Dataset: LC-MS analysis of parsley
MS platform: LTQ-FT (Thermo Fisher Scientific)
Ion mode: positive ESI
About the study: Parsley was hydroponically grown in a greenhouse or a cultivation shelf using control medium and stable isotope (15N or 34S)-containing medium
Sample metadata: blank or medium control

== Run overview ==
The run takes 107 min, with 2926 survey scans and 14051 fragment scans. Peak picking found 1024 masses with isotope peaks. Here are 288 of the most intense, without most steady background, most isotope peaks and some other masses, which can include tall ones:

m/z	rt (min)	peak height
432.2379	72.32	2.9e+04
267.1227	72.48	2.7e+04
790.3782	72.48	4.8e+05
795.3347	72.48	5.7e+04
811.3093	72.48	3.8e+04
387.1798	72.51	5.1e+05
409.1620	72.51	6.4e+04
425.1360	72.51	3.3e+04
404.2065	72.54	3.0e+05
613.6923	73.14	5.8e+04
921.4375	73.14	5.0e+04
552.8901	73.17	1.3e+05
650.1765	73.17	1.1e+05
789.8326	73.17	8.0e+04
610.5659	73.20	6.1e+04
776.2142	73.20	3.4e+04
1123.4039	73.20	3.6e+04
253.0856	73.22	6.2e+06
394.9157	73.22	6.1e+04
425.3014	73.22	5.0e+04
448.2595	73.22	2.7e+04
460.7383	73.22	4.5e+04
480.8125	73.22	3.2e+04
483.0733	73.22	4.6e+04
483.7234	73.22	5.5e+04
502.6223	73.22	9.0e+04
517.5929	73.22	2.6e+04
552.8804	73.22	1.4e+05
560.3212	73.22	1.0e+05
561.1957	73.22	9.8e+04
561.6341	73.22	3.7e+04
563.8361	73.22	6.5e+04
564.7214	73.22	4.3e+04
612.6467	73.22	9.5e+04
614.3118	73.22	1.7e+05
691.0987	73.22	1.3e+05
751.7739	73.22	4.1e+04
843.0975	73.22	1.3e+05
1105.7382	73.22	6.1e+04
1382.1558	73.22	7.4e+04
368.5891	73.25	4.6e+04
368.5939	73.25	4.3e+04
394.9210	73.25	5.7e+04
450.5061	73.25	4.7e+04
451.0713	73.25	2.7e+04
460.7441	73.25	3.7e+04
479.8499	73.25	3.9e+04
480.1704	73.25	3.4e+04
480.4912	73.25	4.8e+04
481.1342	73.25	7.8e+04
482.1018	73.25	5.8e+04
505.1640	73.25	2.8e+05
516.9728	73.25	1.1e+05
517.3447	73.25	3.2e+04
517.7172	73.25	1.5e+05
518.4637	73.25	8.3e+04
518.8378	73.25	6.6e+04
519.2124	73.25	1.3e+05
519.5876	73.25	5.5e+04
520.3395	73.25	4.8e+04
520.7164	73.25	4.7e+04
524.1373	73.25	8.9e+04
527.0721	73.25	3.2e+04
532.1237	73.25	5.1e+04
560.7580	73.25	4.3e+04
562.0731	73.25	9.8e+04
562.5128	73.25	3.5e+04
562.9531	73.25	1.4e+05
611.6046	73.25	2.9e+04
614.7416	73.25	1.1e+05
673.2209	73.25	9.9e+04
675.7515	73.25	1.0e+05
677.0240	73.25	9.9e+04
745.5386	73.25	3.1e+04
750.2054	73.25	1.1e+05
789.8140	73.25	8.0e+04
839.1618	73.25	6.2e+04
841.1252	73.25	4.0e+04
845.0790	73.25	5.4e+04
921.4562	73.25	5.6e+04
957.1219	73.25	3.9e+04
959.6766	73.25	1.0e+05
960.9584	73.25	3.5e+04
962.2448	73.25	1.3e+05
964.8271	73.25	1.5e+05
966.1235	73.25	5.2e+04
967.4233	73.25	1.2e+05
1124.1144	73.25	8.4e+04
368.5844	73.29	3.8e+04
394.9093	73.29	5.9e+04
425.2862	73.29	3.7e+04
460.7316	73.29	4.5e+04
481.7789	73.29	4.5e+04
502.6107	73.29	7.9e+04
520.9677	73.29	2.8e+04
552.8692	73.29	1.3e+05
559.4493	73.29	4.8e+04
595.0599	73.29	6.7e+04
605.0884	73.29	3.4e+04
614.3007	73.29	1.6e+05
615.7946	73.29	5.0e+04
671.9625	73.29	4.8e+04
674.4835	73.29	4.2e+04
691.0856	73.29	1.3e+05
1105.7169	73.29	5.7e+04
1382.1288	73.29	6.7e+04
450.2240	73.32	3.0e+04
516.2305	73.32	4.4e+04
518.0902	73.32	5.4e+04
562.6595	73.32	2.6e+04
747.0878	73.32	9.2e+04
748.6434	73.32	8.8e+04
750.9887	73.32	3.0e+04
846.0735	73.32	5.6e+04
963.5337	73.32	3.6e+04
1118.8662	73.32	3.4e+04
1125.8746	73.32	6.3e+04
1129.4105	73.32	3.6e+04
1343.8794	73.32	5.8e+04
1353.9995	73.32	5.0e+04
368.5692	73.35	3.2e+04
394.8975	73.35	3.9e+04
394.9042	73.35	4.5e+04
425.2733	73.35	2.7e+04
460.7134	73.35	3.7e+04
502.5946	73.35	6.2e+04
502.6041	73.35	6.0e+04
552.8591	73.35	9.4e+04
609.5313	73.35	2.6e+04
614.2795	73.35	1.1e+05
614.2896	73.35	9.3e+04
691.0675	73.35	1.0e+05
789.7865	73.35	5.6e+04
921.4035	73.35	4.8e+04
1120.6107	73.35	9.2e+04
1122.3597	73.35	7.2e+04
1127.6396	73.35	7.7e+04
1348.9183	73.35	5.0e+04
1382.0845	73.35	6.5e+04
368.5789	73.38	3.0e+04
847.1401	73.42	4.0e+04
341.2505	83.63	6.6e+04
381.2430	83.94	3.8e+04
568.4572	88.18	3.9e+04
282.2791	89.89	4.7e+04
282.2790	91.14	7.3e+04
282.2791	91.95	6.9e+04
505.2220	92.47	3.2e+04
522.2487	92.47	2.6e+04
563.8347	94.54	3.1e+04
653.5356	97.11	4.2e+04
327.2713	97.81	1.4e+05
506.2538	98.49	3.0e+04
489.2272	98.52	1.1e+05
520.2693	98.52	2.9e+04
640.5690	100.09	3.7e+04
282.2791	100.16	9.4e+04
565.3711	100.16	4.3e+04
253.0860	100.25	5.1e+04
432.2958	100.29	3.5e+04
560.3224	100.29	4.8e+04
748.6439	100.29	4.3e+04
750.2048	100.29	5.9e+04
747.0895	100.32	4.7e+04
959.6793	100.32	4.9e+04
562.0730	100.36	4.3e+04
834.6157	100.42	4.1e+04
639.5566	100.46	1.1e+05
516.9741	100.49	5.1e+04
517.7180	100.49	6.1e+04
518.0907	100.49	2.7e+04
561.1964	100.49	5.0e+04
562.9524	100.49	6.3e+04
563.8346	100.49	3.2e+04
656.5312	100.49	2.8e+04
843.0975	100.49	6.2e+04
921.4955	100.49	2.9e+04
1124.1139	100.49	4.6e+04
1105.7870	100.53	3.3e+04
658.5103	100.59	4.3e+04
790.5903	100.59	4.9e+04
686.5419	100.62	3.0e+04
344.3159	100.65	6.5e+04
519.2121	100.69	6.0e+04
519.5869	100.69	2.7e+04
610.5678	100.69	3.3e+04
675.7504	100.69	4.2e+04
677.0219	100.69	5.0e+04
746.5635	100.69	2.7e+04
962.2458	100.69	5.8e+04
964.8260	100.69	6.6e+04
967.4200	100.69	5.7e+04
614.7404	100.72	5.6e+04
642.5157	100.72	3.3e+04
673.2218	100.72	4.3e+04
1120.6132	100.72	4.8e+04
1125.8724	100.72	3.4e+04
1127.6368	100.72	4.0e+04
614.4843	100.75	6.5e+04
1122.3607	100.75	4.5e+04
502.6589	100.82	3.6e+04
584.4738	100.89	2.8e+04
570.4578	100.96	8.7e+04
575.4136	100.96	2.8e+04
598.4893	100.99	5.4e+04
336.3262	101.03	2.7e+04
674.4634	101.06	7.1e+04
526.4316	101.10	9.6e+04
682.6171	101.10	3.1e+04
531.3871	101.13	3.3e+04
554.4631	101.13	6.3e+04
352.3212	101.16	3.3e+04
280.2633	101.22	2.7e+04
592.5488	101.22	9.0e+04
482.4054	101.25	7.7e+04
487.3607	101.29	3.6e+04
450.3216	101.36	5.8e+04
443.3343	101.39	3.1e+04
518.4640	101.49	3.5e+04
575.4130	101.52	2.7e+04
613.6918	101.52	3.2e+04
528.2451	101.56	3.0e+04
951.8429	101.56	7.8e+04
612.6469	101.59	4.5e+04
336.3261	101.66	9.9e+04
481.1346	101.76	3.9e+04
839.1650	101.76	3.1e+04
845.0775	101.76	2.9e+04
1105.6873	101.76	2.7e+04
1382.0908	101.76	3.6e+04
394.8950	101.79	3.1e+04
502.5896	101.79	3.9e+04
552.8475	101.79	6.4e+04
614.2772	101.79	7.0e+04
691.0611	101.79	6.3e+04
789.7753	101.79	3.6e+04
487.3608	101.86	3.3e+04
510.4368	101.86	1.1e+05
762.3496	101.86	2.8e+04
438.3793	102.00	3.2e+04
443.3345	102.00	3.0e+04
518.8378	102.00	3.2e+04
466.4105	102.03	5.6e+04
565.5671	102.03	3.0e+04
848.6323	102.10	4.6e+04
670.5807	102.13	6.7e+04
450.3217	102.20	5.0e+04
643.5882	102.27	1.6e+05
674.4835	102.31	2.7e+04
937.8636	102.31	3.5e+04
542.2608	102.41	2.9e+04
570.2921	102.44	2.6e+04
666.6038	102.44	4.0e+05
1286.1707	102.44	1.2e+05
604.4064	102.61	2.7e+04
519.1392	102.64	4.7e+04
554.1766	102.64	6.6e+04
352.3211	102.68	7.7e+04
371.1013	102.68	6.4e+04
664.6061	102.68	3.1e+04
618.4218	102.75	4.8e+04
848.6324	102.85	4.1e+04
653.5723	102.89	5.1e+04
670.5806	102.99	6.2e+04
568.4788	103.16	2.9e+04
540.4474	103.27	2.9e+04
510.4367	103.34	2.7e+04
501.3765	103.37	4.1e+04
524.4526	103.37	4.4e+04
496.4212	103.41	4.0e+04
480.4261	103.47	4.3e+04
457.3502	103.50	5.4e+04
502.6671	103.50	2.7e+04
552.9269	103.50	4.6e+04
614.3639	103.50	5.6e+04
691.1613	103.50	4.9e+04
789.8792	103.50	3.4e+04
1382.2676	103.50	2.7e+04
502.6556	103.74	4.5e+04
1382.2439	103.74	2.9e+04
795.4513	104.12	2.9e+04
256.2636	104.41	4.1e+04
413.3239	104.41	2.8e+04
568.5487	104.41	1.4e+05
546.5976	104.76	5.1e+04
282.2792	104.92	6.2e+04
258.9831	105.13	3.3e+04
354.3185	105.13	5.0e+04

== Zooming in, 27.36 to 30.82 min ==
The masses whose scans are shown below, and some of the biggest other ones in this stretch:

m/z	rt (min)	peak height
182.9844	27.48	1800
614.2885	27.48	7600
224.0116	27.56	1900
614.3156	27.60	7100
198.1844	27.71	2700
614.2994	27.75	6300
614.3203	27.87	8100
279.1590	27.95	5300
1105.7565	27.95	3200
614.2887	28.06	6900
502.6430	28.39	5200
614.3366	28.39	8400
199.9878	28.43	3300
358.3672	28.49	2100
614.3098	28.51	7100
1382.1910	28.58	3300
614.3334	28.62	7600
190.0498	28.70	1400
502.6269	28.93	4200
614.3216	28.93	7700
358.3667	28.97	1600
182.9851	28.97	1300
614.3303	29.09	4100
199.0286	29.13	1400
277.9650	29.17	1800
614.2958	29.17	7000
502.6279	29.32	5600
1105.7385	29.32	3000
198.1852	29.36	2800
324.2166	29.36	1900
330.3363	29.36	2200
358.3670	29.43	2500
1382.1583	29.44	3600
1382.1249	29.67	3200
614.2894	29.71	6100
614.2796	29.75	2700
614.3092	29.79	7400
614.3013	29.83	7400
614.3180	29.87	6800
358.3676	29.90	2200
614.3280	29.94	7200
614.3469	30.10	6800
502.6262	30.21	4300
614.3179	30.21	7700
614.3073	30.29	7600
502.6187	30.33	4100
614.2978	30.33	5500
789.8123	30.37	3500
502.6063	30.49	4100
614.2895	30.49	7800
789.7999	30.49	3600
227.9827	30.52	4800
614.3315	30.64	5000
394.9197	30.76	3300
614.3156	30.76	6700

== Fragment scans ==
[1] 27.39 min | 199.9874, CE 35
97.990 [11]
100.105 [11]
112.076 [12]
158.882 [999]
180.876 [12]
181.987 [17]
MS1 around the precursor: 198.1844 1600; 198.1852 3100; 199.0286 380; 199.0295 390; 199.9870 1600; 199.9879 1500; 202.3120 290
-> Likely inorganic or metal-containing ion.

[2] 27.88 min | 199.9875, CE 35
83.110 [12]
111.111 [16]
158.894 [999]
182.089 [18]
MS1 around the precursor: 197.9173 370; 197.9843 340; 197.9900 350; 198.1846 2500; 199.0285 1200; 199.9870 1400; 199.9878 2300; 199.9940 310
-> Likely inorganic or metal-containing ion.

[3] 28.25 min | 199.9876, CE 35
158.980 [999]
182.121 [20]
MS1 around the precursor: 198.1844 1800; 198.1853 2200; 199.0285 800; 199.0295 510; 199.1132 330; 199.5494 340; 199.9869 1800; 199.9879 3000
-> Likely inorganic or metal-containing ion. This scan alone may not settle the call.

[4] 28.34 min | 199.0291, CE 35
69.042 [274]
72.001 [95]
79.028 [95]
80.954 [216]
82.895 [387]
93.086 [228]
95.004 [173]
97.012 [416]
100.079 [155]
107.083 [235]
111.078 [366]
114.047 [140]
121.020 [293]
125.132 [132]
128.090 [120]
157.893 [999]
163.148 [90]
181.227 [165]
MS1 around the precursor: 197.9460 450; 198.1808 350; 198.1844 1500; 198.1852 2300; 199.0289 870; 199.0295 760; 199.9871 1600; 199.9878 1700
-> By mass alone: 79.028 C4H3N2+.

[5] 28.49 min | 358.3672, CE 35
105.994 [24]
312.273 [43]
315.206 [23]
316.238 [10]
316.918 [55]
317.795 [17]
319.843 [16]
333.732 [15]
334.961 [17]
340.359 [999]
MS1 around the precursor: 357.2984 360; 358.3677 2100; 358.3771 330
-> Ion formula C22H48NO2+; adduct and structure open.

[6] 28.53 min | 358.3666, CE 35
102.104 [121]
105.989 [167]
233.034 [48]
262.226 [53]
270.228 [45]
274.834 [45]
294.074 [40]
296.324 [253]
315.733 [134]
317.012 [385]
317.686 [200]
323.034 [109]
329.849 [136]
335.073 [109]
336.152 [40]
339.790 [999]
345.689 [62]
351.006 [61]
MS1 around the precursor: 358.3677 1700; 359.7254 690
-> Ion formula C22H48NO2+; adduct and structure open. This scan alone may not settle the call. Much of the strong signal is not assigned to this ion.

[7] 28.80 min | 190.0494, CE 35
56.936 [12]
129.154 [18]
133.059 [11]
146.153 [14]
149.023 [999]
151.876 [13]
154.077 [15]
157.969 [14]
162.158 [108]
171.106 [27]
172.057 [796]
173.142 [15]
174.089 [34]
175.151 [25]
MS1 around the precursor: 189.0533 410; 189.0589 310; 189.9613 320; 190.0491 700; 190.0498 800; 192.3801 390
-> Best ion formula, uncertain: C10H8NO3+. The spectrum may be mixed.
Peaks:
  m/z 149.023 C8H5O3+

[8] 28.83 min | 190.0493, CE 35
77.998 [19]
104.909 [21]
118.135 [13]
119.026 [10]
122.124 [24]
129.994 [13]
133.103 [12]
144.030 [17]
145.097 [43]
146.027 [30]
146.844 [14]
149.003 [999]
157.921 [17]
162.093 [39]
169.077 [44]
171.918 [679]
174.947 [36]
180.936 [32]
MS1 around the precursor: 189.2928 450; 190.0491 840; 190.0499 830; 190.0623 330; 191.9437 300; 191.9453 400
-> Best ion formula, uncertain: C10H8NO3+. This scan alone may not settle the call. Much of the strong signal is not assigned to this ion. The spectrum may be mixed.

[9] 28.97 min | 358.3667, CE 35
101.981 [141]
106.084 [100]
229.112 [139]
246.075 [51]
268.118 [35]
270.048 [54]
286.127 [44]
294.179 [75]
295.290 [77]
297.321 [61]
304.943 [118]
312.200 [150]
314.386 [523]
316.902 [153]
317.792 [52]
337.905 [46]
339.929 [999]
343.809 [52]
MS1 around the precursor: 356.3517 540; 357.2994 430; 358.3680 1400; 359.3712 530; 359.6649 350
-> Best ion formula, uncertain: C22H48NO2+. This scan alone may not settle the call. Much of the strong signal is not assigned to this ion.

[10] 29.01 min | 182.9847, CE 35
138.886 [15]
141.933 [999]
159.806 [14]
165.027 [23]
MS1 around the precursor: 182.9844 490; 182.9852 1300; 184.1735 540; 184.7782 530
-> Likely inorganic or metal-containing ion.

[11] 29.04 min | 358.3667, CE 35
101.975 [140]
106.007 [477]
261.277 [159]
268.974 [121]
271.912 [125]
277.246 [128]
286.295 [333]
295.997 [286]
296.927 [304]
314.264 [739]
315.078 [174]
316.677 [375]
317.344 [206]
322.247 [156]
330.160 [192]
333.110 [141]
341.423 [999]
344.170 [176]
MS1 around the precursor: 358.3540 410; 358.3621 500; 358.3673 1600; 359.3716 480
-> Best ion formula, uncertain: C22H48NO2+. This scan alone may not settle the call. Much of the strong signal is not assigned to this ion.

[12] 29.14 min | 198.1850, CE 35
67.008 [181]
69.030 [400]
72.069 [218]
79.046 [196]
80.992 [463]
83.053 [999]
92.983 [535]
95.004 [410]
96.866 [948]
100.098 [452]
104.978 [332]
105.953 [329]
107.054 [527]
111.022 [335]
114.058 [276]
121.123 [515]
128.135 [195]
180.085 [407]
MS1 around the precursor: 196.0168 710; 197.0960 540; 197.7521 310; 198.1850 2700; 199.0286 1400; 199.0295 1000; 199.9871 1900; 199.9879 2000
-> Best ion formula, uncertain: C12H24NO+. Much of the strong signal is not assigned to this ion.

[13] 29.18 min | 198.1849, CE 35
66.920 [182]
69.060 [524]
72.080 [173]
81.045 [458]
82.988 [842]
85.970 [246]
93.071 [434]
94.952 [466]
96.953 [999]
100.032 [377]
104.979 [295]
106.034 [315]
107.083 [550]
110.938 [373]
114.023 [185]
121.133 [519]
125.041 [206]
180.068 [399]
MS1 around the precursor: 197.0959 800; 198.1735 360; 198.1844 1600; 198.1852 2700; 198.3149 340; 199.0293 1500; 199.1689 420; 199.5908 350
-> Best ion formula, uncertain: C12H24NO+. Much of the strong signal is not assigned to this ion.

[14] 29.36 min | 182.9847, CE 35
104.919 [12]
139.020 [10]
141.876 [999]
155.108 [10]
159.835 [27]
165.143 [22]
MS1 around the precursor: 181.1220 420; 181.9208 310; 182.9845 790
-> Likely inorganic or metal-containing ion.

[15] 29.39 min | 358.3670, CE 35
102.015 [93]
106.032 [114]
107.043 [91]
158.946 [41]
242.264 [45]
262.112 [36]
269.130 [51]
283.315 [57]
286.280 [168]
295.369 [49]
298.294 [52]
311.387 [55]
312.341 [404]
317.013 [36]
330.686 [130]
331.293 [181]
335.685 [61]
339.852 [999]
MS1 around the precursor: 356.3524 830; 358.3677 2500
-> Best ion formula, uncertain: C22H48NO2+. This scan alone may not settle the call. Much of the strong signal is not assigned to this ion.

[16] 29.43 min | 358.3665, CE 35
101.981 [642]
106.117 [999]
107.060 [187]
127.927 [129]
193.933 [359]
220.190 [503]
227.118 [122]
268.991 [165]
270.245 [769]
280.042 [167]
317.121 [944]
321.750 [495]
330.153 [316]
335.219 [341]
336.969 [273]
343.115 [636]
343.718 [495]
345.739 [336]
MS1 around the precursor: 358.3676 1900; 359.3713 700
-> Best ion formula, uncertain: C22H48NO2+. This scan alone may not settle the call. Much of the strong signal is not assigned to this ion.

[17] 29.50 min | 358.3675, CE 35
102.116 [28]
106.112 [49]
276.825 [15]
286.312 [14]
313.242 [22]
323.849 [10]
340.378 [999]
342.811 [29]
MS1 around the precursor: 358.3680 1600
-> Best ion formula, uncertain: C22H48NO2+. Much of the strong signal is not assigned to this ion.

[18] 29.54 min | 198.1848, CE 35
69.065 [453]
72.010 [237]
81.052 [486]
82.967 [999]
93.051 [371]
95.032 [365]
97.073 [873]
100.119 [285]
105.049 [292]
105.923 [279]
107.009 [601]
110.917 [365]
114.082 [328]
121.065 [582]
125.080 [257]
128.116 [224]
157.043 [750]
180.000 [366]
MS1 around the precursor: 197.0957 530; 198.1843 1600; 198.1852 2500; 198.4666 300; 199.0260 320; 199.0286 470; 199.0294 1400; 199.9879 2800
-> No annotation.

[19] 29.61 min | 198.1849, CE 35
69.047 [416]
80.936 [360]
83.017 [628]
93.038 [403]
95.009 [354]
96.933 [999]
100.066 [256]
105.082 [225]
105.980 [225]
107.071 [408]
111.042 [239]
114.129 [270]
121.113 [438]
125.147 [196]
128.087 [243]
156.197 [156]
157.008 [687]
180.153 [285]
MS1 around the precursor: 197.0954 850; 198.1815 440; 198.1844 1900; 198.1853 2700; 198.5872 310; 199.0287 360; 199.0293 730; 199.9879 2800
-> Best ion formula, uncertain: C12H24NO+. Much of the strong signal is not assigned to this ion.

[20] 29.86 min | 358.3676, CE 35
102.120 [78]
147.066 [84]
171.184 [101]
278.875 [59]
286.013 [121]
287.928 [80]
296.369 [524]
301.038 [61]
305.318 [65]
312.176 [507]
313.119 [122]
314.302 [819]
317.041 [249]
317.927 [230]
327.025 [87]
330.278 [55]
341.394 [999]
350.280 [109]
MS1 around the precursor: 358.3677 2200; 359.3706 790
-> Best ion formula, uncertain: C22H48NO2+. Much of the strong signal is not assigned to this ion.

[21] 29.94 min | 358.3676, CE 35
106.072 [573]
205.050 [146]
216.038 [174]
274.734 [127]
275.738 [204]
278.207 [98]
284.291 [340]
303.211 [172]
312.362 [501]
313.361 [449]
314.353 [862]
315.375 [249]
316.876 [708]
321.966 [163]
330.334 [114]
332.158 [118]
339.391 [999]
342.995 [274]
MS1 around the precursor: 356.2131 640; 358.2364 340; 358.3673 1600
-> Best ion formula, uncertain: C22H48NO2+. Much of the strong signal is not assigned to this ion.

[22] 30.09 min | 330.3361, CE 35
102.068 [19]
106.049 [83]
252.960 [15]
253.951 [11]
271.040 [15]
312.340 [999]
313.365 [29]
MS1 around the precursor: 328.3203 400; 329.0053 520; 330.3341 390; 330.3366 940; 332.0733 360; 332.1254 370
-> Best ion formula, uncertain: C20H44NO2+. Much of the strong signal is not assigned to this ion.

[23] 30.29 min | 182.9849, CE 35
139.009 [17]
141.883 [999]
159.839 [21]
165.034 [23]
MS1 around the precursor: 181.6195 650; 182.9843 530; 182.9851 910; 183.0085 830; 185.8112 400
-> Likely inorganic or metal-containing ion. The spectrum may be mixed.

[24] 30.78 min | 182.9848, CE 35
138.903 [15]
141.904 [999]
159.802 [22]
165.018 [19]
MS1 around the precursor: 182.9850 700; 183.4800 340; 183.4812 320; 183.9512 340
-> Likely inorganic or metal-containing ion.

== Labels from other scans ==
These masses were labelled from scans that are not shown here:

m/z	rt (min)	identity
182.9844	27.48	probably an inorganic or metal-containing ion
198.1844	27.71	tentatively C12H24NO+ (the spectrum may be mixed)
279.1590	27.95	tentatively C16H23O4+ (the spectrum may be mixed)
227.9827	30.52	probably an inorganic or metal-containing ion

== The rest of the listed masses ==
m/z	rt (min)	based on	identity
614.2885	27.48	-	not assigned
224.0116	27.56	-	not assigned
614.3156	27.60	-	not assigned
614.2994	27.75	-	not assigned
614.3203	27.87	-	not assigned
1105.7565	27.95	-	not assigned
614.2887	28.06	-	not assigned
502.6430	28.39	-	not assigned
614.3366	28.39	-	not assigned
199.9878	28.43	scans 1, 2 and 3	probably an inorganic or metal-containing ion
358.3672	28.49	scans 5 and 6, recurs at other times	probably C22H48NO2+ (perhaps background, or a peak's tail)
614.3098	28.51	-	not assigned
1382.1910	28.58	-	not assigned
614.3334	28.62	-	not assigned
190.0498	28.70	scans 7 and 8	tentatively C10H8NO3+ (the spectrum may be mixed)
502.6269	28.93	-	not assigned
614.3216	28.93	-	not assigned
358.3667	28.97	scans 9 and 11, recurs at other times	tentatively C22H48NO2+ (the spectrum may be mixed) (perhaps background, or a peak's tail)
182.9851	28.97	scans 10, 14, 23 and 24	probably an inorganic or metal-containing ion
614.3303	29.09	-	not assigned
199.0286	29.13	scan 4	not assigned
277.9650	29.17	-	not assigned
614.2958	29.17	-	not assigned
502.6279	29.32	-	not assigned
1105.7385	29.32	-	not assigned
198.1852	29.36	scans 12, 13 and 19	tentatively C12H24NO+ (the spectrum may be mixed)
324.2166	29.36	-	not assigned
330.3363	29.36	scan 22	tentatively C20H44NO2+ (the spectrum may be mixed)
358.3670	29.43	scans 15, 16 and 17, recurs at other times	tentatively C22H48NO2+ (the spectrum may be mixed) (perhaps background, or a peak's tail)
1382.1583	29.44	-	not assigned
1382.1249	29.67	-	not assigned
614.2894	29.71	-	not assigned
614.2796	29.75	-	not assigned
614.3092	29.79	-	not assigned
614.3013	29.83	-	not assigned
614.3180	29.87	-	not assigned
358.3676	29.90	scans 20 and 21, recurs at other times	tentatively C22H48NO2+ (the spectrum may be mixed) (perhaps background, or a peak's tail)
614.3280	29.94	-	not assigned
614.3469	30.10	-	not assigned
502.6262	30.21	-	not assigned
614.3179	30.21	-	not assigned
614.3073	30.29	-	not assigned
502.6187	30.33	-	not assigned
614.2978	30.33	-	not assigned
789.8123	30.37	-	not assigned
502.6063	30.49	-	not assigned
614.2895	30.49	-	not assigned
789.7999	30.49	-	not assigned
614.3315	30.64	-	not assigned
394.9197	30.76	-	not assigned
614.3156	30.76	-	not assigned